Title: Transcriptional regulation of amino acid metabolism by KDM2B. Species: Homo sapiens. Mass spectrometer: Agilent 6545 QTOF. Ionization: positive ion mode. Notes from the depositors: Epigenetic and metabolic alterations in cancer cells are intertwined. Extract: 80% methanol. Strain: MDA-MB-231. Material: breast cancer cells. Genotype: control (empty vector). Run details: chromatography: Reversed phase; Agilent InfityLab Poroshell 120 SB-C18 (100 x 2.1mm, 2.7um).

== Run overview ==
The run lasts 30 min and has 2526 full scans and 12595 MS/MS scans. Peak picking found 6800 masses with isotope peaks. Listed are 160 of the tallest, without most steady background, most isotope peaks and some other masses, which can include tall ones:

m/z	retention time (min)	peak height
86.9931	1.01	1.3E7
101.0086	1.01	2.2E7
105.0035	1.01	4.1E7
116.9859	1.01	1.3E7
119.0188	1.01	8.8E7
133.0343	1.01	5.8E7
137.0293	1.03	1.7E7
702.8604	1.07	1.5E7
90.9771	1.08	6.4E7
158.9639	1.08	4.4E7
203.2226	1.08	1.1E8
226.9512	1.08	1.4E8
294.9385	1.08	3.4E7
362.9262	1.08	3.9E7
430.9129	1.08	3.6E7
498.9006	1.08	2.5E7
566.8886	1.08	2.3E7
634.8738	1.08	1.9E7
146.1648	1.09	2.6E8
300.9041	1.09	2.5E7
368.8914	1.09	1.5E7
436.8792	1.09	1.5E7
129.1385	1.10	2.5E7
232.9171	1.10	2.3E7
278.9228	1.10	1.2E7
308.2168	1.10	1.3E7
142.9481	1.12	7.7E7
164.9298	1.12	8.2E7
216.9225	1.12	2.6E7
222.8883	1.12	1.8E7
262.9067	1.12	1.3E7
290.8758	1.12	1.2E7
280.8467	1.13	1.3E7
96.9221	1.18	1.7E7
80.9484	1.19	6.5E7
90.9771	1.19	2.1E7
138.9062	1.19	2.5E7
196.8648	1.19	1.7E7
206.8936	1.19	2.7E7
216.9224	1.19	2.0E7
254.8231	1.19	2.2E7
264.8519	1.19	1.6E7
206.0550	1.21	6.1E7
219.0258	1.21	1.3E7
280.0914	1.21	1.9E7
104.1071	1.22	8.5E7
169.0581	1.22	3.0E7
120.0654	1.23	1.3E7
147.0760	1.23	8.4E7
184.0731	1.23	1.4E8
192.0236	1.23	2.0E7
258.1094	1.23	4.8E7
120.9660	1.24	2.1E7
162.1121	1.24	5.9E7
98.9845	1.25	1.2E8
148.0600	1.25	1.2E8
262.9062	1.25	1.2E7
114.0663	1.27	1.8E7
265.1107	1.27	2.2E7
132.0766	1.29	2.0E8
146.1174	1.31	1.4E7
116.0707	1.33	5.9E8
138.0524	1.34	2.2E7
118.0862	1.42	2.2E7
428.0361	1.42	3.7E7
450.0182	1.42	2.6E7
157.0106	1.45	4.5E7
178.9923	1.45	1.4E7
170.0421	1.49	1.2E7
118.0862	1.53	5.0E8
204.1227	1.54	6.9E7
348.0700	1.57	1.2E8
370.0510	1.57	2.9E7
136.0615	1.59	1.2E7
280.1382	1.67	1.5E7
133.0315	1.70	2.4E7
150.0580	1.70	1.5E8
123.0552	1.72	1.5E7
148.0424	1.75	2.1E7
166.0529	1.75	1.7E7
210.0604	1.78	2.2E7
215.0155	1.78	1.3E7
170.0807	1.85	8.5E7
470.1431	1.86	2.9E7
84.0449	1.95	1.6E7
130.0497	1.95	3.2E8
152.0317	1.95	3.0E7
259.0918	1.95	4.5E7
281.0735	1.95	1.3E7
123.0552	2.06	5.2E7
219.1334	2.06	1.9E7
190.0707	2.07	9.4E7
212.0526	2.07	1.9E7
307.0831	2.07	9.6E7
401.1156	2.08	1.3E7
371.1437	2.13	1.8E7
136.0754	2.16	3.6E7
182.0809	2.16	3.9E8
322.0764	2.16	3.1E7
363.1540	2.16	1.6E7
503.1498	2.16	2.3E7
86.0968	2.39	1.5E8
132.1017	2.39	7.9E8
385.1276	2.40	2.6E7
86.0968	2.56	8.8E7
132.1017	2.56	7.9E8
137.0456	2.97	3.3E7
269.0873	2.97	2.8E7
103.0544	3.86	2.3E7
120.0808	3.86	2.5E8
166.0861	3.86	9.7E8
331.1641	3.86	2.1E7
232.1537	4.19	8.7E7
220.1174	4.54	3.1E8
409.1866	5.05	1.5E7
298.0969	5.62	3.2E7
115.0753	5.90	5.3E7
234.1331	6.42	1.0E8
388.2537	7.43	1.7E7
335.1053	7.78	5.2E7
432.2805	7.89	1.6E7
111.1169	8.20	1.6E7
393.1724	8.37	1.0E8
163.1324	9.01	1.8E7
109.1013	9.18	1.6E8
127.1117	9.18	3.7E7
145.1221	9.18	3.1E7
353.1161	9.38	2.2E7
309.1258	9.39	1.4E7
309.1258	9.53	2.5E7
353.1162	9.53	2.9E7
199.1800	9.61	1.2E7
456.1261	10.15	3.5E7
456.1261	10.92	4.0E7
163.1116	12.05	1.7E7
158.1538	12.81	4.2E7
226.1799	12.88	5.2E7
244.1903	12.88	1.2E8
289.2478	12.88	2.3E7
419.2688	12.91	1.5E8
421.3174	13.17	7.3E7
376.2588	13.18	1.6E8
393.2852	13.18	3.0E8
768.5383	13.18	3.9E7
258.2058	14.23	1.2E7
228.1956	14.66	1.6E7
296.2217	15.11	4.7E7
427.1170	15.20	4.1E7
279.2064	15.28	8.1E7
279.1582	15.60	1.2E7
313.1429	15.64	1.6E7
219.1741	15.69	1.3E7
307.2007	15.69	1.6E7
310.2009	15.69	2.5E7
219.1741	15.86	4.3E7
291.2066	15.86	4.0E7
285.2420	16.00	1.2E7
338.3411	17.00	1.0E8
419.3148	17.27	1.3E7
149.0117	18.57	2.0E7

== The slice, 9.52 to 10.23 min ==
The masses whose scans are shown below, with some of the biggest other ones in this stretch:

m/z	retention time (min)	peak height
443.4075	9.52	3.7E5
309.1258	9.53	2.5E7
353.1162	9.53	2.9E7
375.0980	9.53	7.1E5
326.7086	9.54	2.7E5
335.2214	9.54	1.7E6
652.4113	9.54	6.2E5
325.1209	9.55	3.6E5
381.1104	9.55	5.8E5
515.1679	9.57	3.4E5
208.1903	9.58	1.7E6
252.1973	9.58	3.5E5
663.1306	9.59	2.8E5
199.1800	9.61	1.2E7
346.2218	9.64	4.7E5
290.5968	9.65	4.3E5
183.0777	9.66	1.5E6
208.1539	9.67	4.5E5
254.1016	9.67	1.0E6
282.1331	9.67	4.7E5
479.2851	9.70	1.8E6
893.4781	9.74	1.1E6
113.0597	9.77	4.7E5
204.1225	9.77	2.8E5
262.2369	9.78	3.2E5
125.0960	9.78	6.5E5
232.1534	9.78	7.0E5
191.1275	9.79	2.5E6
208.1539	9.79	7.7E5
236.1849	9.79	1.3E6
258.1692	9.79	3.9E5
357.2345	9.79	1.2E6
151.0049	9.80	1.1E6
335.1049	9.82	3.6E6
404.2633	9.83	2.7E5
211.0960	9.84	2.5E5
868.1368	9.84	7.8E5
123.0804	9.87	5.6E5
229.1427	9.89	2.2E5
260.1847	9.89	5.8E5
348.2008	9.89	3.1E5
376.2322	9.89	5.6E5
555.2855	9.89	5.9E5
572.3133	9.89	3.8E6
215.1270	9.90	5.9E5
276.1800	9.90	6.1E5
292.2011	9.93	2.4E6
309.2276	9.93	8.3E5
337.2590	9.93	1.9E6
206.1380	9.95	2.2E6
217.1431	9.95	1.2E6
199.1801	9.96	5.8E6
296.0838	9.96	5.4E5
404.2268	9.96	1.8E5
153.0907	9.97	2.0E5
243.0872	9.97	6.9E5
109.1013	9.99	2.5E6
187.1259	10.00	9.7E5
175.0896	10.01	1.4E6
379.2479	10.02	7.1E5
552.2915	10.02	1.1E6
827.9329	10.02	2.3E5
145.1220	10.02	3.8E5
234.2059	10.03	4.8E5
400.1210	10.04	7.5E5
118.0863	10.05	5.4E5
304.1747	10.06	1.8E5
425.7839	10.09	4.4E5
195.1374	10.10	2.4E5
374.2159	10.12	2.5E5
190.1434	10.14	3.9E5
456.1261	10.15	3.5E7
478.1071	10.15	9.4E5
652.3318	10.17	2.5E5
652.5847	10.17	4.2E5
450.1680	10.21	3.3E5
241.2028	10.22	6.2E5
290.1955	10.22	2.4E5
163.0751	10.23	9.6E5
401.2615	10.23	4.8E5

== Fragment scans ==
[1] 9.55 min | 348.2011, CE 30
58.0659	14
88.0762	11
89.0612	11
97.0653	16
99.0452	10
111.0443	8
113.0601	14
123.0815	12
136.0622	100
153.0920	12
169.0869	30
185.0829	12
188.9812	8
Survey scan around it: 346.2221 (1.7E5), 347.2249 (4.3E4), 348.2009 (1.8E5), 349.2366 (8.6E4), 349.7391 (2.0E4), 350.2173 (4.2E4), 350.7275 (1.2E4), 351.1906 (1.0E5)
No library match. No confident formula. Low-mass fragments fit 169.0869 C9H13O3+, 153.0920 C9H13O2+, 136.0622 C5H6N5+, 113.0601 C6H9O2+, 111.0443 C6H7O2+, 97.0653 C6H9O+, 88.0762 C4H10NO+.

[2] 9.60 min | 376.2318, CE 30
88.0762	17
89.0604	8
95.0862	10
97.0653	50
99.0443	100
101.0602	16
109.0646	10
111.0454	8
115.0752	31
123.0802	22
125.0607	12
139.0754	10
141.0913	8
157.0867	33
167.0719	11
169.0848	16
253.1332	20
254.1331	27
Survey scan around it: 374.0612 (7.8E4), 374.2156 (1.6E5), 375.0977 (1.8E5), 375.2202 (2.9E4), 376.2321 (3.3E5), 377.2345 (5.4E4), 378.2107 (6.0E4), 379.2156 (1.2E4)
Ion formula C18H34NO7+; adduct and structure open. (p = 0.95).
Peak formulas, by exact mass: 157.0867: C8H13O3+; 141.0913: C8H13O2+; 139.0754: C8H11O2+; 125.0607: C7H9O2+; 123.0802: C8H11O+; 115.0752: C6H11O2+; 111.0454: C6H7O2+; 109.0646: C7H9O+; 101.0602: C5H9O2+; 99.0443: C5H7O2+; 97.0653: C6H9O+; 95.0862: C7H11+; 89.0604: C4H9O2+

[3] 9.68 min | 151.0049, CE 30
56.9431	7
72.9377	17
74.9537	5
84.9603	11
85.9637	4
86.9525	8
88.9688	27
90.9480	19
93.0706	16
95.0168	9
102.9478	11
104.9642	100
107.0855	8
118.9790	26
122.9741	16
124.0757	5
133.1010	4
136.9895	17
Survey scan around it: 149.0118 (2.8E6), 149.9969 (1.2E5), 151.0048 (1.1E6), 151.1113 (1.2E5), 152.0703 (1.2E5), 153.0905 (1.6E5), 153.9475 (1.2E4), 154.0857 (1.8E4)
Likely inorganic or metal-containing ion. (p = 0.80)

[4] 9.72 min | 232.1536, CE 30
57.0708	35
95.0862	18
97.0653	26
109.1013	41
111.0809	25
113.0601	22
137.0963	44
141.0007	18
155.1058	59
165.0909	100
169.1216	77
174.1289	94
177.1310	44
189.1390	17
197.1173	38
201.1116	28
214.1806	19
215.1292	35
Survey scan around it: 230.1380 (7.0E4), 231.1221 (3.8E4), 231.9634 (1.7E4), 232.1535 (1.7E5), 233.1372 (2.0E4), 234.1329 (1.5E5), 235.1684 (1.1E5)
Likely formula C11H18O4 ([M+NH4]+, ion C11H22NO4+). (p = 0.97).
Peak formulas, by exact mass: 215.1292: C11H19O4+; 197.1173: C11H17O3+; 165.0909: C10H13O2+; 137.0963: C9H13O+; 113.0601: C6H9O2+; 111.0809: C7H11O+; 109.1013: C8H13+; 97.0653: C6H9O+; 95.0862: C7H11+; 57.0708: C4H9+

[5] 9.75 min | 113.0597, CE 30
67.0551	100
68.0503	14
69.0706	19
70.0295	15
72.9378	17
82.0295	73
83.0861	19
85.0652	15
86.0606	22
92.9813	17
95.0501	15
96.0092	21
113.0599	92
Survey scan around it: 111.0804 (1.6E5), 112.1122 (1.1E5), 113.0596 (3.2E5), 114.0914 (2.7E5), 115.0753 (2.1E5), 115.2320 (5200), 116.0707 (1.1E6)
Likely formula C6H8O2 ([M+H]+, ion C6H9O2+).

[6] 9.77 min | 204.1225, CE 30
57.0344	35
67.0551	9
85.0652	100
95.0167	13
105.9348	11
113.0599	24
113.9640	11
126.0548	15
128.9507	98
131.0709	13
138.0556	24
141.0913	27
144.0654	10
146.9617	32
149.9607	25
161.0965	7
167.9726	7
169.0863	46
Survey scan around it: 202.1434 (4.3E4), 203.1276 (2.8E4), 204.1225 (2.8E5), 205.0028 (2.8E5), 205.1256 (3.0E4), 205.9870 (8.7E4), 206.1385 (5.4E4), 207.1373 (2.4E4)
Ion formula C9H18NO4+; adduct and structure open. (p = 0.99).
Peak formulas, by exact mass: 169.0863: C9H13O3+; 141.0913: C8H13O2+; 131.0709: C6H11O3+; 113.0599: C6H9O2+; 85.0652: C5H9O+; 67.0551: C5H7+; 57.0344: C3H5O+

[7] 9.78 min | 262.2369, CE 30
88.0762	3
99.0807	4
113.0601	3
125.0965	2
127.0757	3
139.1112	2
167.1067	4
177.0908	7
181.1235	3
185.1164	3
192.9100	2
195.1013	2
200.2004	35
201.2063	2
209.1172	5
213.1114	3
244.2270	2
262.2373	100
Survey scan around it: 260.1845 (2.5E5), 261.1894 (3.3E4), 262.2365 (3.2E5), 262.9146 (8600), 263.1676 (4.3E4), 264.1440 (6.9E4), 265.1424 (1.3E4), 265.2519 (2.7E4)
Ion formula C14H32NO3+; adduct and structure open. A better scan would help confirm this.

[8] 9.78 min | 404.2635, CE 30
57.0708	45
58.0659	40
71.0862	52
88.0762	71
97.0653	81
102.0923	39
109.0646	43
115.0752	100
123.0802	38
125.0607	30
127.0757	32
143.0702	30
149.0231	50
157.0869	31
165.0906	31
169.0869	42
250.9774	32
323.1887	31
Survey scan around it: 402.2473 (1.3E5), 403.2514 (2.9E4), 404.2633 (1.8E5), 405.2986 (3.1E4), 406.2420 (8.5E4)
Tentative composition C20H38NO7+. (p = 0.81).
Peak formulas, by exact mass: 169.0869: C9H13O3+; 165.0906: C10H13O2+; 157.0869: C8H13O3+; 149.0231: C8H5O3+; 143.0702: C7H11O3+; 127.0757: C7H11O2+; 125.0607: C7H9O2+; 123.0802: C8H11O+; 115.0752: C6H11O2+; 109.0646: C7H9O+; 97.0653: C6H9O+; 71.0862: C5H11+; 57.0708: C4H9+

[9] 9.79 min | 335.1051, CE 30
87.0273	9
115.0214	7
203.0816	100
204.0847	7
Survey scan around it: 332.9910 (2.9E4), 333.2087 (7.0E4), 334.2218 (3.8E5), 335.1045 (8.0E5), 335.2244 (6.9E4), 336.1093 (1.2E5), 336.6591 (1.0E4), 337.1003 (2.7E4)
Likely formula C16H18N2O4S ([M+H]+, ion C16H19N2O4S+). (p = 0.91).
Structure candidates for C16H18N2O4S [M+H]+, most likely first: CC(C)(S)C(N=Cc1nc(Cc2ccccc2)oc1O)C(=O)O 34%; benzylpenillic acid, CC1(C)SC2C(C(=O)O)N=C(Cc3ccccc3)N2C1C(=O)O 12%; CC(C)(S)C(C(=O)O)n1cc(C(=O)O)nc1Cc1ccccc1 5%; Penicillin G, CC1(C)SC2C(NC(=O)Cc3ccccc3)C(=O)N2C1C(=O)O 4%; none of these 45%
Peak formulas, by exact mass: 203.0816: C11H11N2O2+; 115.0214: C5H7OS+; 87.0273: C4H7S+

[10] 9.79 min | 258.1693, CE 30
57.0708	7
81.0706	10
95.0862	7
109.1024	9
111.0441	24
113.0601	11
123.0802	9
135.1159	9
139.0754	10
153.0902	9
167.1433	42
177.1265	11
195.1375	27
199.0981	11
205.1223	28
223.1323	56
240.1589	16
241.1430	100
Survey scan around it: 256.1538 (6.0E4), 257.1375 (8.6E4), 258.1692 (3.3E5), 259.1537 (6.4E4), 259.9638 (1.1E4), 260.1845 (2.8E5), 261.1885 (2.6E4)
Likely formula C13H20O4 ([M+NH4]+, ion C13H24NO4+).

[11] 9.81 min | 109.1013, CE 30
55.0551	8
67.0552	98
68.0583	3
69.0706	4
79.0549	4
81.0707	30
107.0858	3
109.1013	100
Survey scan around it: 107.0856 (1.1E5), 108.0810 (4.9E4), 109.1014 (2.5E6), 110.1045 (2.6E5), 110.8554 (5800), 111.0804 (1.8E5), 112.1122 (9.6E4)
Ion formula C8H13+; adduct and structure open. (p = 1.00).
Peak formulas, by exact mass: 109.1013: precursor; 81.0707: C6H9+; 79.0549: C6H7+; 67.0552: C5H7+; 55.0551: C4H7+

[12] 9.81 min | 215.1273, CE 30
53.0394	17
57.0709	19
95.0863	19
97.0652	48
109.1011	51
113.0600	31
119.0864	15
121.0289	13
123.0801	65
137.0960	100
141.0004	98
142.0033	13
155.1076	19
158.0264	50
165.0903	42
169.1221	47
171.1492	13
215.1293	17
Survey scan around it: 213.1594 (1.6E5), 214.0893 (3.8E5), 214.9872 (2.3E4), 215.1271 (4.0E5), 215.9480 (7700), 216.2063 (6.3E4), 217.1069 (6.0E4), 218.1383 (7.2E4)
Likely formula C11H18O4 ([M+H]+, ion C11H19O4+). (p = 0.96).
Peak formulas, by exact mass: 215.1293: precursor; 169.1221: C10H17O2+; 155.1076: C9H15O2+; 137.0960: C9H13O+; 123.0801: C8H11O+; 119.0864: C9H11+; 113.0600: C6H9O2+; 109.1011: C8H13+; 97.0652: C6H9O+; 95.0863: C7H11+; 57.0709: C4H9+; 53.0394: C4H5+

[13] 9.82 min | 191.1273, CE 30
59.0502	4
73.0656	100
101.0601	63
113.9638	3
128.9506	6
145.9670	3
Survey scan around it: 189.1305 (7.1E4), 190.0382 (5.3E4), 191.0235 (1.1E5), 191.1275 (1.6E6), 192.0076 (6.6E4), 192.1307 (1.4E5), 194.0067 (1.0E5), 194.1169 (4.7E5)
Likely formula C9H18O4 ([M+H]+, ion C9H19O4+). (p = 0.97).
Structure candidates for C9H18O4 [M+H]+, most likely first: 1-(1-methoxypropan-2-yloxy)propan-2-yl acetate, COCC(C)OCC(C)OC(C)=O 43%; 2-(1-methoxypropan-2-yloxy)propyl acetate, COCC(C)OC(C)COC(C)=O 6%; 2-(2-methoxypropoxy)propyl acetate, COC(C)COC(C)COC(C)=O 4%; none of these 47%
Peak formulas, by exact mass: 101.0601: C5H9O2+; 73.0656: C4H9O+; 59.0502: C3H7O+

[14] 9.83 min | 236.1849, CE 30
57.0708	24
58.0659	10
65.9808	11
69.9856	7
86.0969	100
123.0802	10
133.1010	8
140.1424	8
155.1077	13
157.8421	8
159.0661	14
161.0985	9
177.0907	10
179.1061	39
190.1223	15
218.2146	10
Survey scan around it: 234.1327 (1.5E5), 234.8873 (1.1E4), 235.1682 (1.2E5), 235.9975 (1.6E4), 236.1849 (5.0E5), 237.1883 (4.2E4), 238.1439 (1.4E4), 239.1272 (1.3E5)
Ion formula C11H26NO4+; adduct and structure open. (p = 0.98).
Peak formulas, by exact mass: 155.1077: C9H15O2+; 133.1010: C10H13+; 123.0802: C8H11O+; 86.0969: C5H12N+; 58.0659: C3H8N+; 57.0708: C4H9+

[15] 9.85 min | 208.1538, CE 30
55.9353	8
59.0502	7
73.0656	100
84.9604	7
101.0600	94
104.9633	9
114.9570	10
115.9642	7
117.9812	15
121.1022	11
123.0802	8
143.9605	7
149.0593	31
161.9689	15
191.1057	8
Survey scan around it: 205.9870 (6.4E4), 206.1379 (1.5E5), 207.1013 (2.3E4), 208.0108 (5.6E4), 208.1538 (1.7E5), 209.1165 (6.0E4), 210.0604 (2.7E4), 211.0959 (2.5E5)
Elutes with scan 13, and together they fit one molecule, C9H18O4, as [M+H]+ there and [M+NH4]+ here. So this ion is probably C9H22NO4+.
Structure candidates for C9H18O4 [M+NH4]+, most likely first: 1-(1-methoxypropan-2-yloxy)propan-2-yl acetate, COCC(C)OCC(C)OC(C)=O 24%; 2-(1-methoxypropan-2-yloxy)propyl acetate, COCC(C)OC(C)COC(C)=O 5%; 2-(2-methoxypropoxy)propyl acetate, COC(C)COC(C)COC(C)=O 5%; none of these 66%
Peak formulas, by exact mass: 123.0802: C8H11O+; 101.0600: C5H9O2+; 73.0656: C4H9O+; 59.0502: C3H7O+

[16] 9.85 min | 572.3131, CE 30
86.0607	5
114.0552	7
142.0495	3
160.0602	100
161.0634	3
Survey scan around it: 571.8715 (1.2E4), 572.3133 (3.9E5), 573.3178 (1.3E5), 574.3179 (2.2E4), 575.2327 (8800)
Ion formula C22H46N5O12+; adduct and structure open. (p = 0.92). Likely class: Carboxylic acids and derivatives.
Structure candidates for C22H42N4O12 [M+NH4]+, most likely first: [N-]=[N+]=NCCOCCOCCOCCOCCOCCOCCOCCOCCNC(=O)COCC(=O)O 19%; none of these 81%
Peak formulas, by exact mass: 160.0602: C6H10NO4+; 114.0552: C5H8NO2+; 86.0607: C4H8NO+

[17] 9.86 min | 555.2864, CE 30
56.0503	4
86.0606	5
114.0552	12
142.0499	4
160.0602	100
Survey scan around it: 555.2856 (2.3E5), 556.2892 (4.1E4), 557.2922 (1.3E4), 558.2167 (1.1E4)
[M+H]+ of C22H42N4O12; best candidate, uncertain: [N-]=[N+]=NCCOCCOCCOCCOCCOCCOCCOCCOCCNC(=O)COCC(=O)O. (p = 0.64). Likely class: Carboxylic acids and derivatives.
Structure candidates for C22H42N4O12 [M+H]+, most likely first: [N-]=[N+]=NCCOCCOCCOCCOCCOCCOCCOCCOCCNC(=O)COCC(=O)O 64%; none of these 36%
Peak formulas, by exact mass: 160.0602: C6H10NO4+; 142.0499: C6H8NO3+; 114.0552: C5H8NO2+; 86.0606: C4H8NO+; 56.0503: C3H6N+

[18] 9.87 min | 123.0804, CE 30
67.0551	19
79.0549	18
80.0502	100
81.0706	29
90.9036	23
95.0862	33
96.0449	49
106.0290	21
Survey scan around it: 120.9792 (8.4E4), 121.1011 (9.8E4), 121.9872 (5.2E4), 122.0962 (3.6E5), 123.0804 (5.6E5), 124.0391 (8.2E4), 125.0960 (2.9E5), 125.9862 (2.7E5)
Ion formula C8H11O+; adduct and structure open. Possibly formed in the source.

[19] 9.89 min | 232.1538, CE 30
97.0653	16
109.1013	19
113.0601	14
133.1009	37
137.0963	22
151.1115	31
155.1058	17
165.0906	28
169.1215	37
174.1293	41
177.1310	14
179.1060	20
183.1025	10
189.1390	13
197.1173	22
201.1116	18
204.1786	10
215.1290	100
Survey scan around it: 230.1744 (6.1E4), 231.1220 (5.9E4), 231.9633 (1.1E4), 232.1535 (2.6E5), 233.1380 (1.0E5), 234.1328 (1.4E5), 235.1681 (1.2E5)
Likely formula C11H18O4 ([M+NH4]+, ion C11H22NO4+). (p = 0.95).
Peak formulas, by exact mass: 215.1290: C11H19O4+; 197.1173: C11H17O3+; 183.1025: C10H15O3+; 165.0906: C10H13O2+; 151.1115: C10H15O+; 137.0963: C9H13O+; 133.1009: C10H13+; 113.0601: C6H9O2+; 109.1013: C8H13+; 97.0653: C6H9O+

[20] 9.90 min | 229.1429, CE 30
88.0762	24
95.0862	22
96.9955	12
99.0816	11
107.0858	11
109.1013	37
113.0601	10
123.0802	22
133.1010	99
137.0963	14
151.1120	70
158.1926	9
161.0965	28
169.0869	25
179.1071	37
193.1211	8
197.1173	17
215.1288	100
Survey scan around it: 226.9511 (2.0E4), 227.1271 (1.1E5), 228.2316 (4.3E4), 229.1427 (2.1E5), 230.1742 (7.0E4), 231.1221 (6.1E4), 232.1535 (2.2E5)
Likely formula C12H20O4 ([M+H]+, ion C12H21O4+). (p = 0.94).
Peak formulas, by exact mass: 215.1288: C11H19O4+; 197.1173: C11H17O3+; 179.1071: C11H15O2+; 169.0869: C9H13O3+; 161.0965: C11H13O+; 151.1120: C10H15O+; 137.0963: C9H13O+; 133.1010: C10H13+; 123.0802: C8H11O+; 113.0601: C6H9O2+; 109.1013: C8H13+; 107.0858: C8H11+; 99.0816: C6H11O+; 95.0862: C7H11+

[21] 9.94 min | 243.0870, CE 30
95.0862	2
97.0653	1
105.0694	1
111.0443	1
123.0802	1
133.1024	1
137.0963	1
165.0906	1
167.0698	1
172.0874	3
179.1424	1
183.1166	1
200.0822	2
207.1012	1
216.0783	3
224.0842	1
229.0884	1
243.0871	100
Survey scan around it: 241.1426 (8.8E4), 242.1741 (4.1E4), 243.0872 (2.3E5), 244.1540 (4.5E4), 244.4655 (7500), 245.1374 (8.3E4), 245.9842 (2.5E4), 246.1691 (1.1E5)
[M+H]+ of C12H10N4O2: lumichrome, Cc1cc2nc3[nH]c(=O)[nH]c(=O)c3nc2cc1C, or an isomer much like it.

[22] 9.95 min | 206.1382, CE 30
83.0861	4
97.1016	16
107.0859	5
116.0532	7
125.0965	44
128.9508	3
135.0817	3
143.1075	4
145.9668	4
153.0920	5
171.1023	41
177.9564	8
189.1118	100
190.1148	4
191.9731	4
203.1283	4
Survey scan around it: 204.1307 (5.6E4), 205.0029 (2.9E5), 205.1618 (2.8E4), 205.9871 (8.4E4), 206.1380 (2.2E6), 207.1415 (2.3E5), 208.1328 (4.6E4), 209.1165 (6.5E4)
Likely formula C9H16O4 ([M+NH4]+, ion C9H20NO4+). (p = 0.95).
Structure candidates for C9H16O4 [M+NH4]+, most likely first: Azelaic acid, O=C(O)CCCCCCCC(=O)O 27%; none of these 73%
Peak formulas, by exact mass: 189.1118: C9H17O4+; 171.1023: C9H15O3+; 153.0920: C9H13O2+; 143.1075: C8H15O2+; 125.0965: C8H13O+; 107.0859: C8H11+; 97.1016: C7H13+; 83.0861: C6H11+

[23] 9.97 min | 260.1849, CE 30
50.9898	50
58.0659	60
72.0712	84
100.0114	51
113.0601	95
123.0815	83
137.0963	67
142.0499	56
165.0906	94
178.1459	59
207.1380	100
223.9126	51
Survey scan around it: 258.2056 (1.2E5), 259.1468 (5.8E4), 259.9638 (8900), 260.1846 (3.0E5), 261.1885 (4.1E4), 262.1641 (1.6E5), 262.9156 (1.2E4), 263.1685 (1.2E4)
Tentative composition C13H26NO4+. (p = 0.84).
Peak formulas, by exact mass: 207.1380: C13H19O2+; 165.0906: C10H13O2+; 142.0499: C6H8NO3+; 137.0963: C9H13O+; 123.0815: C8H11O+; 113.0601: C6H9O2+; 58.0659: C3H8N+

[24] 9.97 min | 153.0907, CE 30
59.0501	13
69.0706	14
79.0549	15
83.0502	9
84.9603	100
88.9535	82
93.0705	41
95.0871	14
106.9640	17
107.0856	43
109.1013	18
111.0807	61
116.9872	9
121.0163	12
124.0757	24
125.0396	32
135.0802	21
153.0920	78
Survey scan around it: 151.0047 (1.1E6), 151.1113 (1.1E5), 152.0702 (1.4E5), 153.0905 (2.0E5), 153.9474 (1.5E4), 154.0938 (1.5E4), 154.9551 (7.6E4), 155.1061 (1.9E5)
Ion formula C9H13O2+; adduct and structure open. Possibly formed in the source.

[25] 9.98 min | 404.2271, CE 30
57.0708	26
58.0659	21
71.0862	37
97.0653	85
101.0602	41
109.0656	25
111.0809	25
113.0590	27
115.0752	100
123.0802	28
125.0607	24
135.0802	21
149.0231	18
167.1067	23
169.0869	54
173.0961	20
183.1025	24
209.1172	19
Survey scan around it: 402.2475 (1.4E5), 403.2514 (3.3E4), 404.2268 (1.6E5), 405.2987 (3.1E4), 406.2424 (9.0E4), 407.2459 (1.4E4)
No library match. Candidate ion formulas, none certain: C19H34NO8+, score 0.72. Under C19H34NO8+: assigned product ions: 209.1172 C12H17O3+, 183.1025 C10H15O3+, 173.0961 C12H13O+, 169.0869 C9H13O3+, 167.1067 C10H15O2+, 149.0231 C8H5O3+, 135.0802 C9H11O+, 125.0607 C7H9O2+, 123.0802 C8H11O+, 115.0752 C6H11O2+, 111.0809 C7H11O+, 109.0656 C7H9O+, 101.0602 C5H9O2+, 97.0653 C6H9O+, 71.0862 C5H11+, 57.0708 C4H9+.

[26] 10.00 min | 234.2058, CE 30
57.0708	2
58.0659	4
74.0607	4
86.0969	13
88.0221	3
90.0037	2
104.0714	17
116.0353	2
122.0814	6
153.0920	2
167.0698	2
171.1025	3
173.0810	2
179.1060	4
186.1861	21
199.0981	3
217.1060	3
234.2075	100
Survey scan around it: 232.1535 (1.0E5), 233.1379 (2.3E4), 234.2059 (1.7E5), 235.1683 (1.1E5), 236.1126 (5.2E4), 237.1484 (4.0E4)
Ion formula C12H28NO3+; adduct and structure open. (p = 1.00). Likely class: Organonitrogen compounds.
Structure candidates for C12H28NO3 [M]+, most likely first: CCCCCCCC[N+](CO)(CO)CCO (in silico) 6%; CCCCCCCC[N+](O)(CCO)CCO (in silico) 5%; none of these 89%
Peak formulas, by exact mass: 234.2075: precursor; 186.1861: C11H24NO+; 122.0814: C4H12NO3+; 104.0714: C4H10NO2+; 86.0969: C5H12N+; 74.0607: C3H8NO+; 58.0659: C3H8N+; 57.0708: C4H9+

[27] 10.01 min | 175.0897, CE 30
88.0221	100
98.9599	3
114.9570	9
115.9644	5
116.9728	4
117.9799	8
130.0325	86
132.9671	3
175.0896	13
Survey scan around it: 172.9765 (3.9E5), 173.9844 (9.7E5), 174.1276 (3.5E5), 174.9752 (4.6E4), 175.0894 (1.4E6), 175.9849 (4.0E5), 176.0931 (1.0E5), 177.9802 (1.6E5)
Likely formula C7H14N2OS ([M+H]+, ion C7H15N2OS+). (p = 0.89).
Structure candidates for C7H14N2OS [M+H]+, most likely first: N,N-dimethylmorpholine-4-carbothioamide, CN(C)C(=S)N1CCOCC1 37%; none of these 63%
Peak formulas, by exact mass: 175.0896: precursor; 130.0325: C5H8NOS+; 88.0221: C3H6NS+

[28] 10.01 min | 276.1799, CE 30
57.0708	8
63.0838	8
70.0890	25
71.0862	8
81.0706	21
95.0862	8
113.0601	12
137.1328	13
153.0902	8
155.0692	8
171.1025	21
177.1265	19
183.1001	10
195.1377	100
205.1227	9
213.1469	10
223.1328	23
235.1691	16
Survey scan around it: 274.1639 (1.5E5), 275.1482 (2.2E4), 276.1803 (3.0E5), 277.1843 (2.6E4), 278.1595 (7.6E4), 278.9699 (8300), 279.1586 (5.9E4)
Tentative composition C13H26NO5+. (p = 0.79).
Peak formulas, by exact mass: 223.1328: C13H19O3+; 205.1227: C13H17O2+; 195.1377: C12H19O2+; 171.1025: C9H15O3+; 137.1328: C10H17+; 113.0601: C6H9O2+; 95.0862: C7H11+; 81.0706: C6H9+; 71.0862: C5H11+; 57.0708: C4H9+

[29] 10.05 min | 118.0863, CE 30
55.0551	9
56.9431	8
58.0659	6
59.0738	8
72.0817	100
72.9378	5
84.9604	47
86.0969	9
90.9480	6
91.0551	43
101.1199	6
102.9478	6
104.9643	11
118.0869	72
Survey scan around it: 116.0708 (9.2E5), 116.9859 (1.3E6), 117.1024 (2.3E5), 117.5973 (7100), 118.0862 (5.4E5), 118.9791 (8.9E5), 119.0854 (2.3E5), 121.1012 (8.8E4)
Ion formula C5H12NO2+; adduct and structure open.

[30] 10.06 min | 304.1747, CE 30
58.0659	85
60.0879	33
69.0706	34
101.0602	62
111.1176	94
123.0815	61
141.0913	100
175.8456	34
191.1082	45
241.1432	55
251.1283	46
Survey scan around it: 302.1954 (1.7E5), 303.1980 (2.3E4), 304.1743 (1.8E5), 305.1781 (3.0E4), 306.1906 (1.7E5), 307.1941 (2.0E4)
Tentative composition C14H26NO6+. (p = 0.88).
Peak formulas, by exact mass: 251.1283: C14H19O4+; 241.1432: C13H21O4+; 191.1082: C12H15O2+; 141.0913: C8H13O2+; 123.0815: C8H11O+; 111.1176: C8H15+; 101.0602: C5H9O2+; 69.0706: C5H9+; 58.0659: C3H8N+

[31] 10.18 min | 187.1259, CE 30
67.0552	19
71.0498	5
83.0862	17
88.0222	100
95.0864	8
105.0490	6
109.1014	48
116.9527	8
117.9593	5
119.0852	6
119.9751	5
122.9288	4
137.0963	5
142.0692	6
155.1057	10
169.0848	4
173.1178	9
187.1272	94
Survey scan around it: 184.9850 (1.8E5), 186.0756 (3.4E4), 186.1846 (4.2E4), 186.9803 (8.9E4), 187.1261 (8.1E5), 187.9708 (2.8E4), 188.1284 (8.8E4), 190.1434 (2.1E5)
[M+H]+ of C9H18N2S; best candidate, uncertain: 3-cyclohexyl-1,1-dimethylthiourea, CN(C)C(=S)NC1CCCCC1. (p = 0.58).
Structure candidates for C9H18N2S [M+H]+, most likely first: 3-cyclohexyl-1,1-dimethylthiourea, CN(C)C(=S)NC1CCCCC1 58%; none of these 42%
Peak formulas, by exact mass: 187.1272: precursor; 142.0692: C7H12NS+; 109.1014: C8H13+; 105.0490: C3H9N2S+; 95.0864: C7H11+; 88.0222: C3H6NS+; 83.0862: C6H11+; 67.0552: C5H7+

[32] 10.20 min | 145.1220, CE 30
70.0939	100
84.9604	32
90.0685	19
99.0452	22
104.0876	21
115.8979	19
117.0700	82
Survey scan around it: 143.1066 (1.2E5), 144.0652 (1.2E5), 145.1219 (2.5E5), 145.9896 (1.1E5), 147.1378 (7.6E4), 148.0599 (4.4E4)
Likely formula C8H16O2 ([M+H]+, ion C8H17O2+). Much of the strong signal is not assigned to this ion.

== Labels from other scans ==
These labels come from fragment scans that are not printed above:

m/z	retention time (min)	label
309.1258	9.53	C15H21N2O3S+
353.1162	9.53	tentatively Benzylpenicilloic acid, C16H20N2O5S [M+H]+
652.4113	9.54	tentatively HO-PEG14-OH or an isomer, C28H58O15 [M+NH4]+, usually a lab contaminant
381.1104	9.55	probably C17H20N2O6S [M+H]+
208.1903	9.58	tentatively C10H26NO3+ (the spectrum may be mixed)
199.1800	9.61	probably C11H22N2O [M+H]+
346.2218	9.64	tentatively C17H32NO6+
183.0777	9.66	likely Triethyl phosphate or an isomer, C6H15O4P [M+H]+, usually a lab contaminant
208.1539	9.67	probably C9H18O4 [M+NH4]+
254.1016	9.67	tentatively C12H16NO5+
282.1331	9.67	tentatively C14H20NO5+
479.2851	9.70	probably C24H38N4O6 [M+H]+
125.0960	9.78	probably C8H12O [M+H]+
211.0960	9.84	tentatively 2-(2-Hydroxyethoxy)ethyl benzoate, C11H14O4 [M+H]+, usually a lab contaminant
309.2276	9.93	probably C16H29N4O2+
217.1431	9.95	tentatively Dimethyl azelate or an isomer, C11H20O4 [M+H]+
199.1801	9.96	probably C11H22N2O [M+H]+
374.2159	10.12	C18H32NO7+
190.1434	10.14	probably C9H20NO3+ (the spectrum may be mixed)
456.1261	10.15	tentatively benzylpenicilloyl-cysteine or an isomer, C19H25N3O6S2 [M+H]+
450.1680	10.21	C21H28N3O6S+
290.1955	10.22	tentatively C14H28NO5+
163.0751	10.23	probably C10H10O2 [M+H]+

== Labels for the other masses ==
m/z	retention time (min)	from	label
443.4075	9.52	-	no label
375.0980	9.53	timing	probably [M+Na]+ of the molecule that gives 353.1162 (tentatively Benzylpenicilloic acid)
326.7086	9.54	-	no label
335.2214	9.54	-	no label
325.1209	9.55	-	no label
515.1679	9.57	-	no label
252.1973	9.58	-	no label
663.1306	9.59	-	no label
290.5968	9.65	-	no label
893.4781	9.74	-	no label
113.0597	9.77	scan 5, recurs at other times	probably C6H8O2 [M+H]+ (perhaps background, or a peak's tail)
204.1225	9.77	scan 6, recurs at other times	C9H18NO4+ (perhaps background, or a peak's tail)
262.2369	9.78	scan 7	probably C14H32NO3+
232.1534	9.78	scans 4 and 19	probably C11H18O4 [M+NH4]+
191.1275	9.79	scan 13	probably C9H18O4 [M+H]+
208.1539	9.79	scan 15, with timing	probably [M+NH4]+ of the molecule that gives 191.1275 (C9H18O4)
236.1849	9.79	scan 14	C11H26NO4+
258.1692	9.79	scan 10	probably C13H20O4 [M+NH4]+
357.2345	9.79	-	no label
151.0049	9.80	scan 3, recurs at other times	probably an inorganic or metal-containing ion (perhaps background, or a peak's tail)
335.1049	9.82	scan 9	probably C16H18N2O4S [M+H]+
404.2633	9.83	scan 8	tentatively C20H38NO7+
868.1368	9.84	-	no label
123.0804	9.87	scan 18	probably C8H11O+
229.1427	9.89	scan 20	probably C12H20O4 [M+H]+
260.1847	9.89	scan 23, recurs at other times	tentatively C13H26NO4+ (perhaps background, or a peak's tail)
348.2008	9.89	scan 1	no label
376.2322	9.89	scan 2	C18H34NO7+
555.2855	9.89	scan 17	tentatively [N-]=[N+]=NCCOCCOCCOCCOCCOCCOCCOCCOCCNC(=O)COCC(=O)O, C22H42N4O12 [M+H]+, usually a lab contaminant
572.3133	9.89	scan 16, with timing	probably [M+NH4]+ of the molecule that gives 555.2855 (C22H42N4O12), usually a lab contaminant
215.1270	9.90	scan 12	probably C11H18O4 [M+H]+
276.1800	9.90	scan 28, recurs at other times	tentatively C13H26NO5+ (perhaps background, or a peak's tail)
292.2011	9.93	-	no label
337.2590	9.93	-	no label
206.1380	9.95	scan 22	probably C9H16O4 [M+NH4]+
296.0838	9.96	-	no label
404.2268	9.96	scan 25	no label
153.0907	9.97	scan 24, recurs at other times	probably C9H13O2+ (perhaps background, or a peak's tail)
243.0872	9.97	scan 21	likely lumichrome or an isomer, C12H10N4O2 [M+H]+
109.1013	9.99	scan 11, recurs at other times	C8H13+ (perhaps background, or a peak's tail)
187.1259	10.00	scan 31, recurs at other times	tentatively 3-cyclohexyl-1,1-dimethylthiourea, C9H18N2S [M+H]+ (perhaps background, or a peak's tail)
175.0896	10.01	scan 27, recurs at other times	probably C7H14N2OS [M+H]+ (perhaps background, or a peak's tail)
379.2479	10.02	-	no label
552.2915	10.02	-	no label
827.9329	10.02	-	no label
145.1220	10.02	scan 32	probably C8H16O2 [M+H]+ (the spectrum may be mixed)
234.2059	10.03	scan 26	C12H28NO3+
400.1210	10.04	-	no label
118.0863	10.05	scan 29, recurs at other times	probably C5H12NO2+ (perhaps background, or a peak's tail)
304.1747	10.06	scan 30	tentatively C14H26NO6+
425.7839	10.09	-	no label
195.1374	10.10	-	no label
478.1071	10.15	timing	probably [M+Na]+ of the molecule that gives 456.1261 (tentatively benzylpenicilloyl-cysteine or an isomer)
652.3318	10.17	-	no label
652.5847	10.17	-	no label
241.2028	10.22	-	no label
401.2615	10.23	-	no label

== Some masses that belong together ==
- At 9.53 min, 2 masses probably come from one molecule, tentatively Benzylpenicilloic acid (C16H20N2O5S): 353.1162 [M+H]+ and 375.0980 [M+Na]+.
- At 9.79 min, 2 masses probably come from one molecule, C9H18O4: 191.1275 [M+H]+ and 208.1539 [M+NH4]+.
- At 9.89 min, 2 masses probably come from one molecule, tentatively [N-]=[N+]=NCCOCCOCCOCCOCCOCCOCCOCCOCCNC(=O)COCC(=O)O (C22H42N4O12), usually a lab contaminant: 555.2855 [M+H]+ and 572.3133 [M+NH4]+.
- At 10.15 min, 2 masses probably come from one molecule, tentatively benzylpenicilloyl-cysteine or an isomer (C19H25N3O6S2): 456.1261 [M+H]+ and 478.1071 [M+Na]+.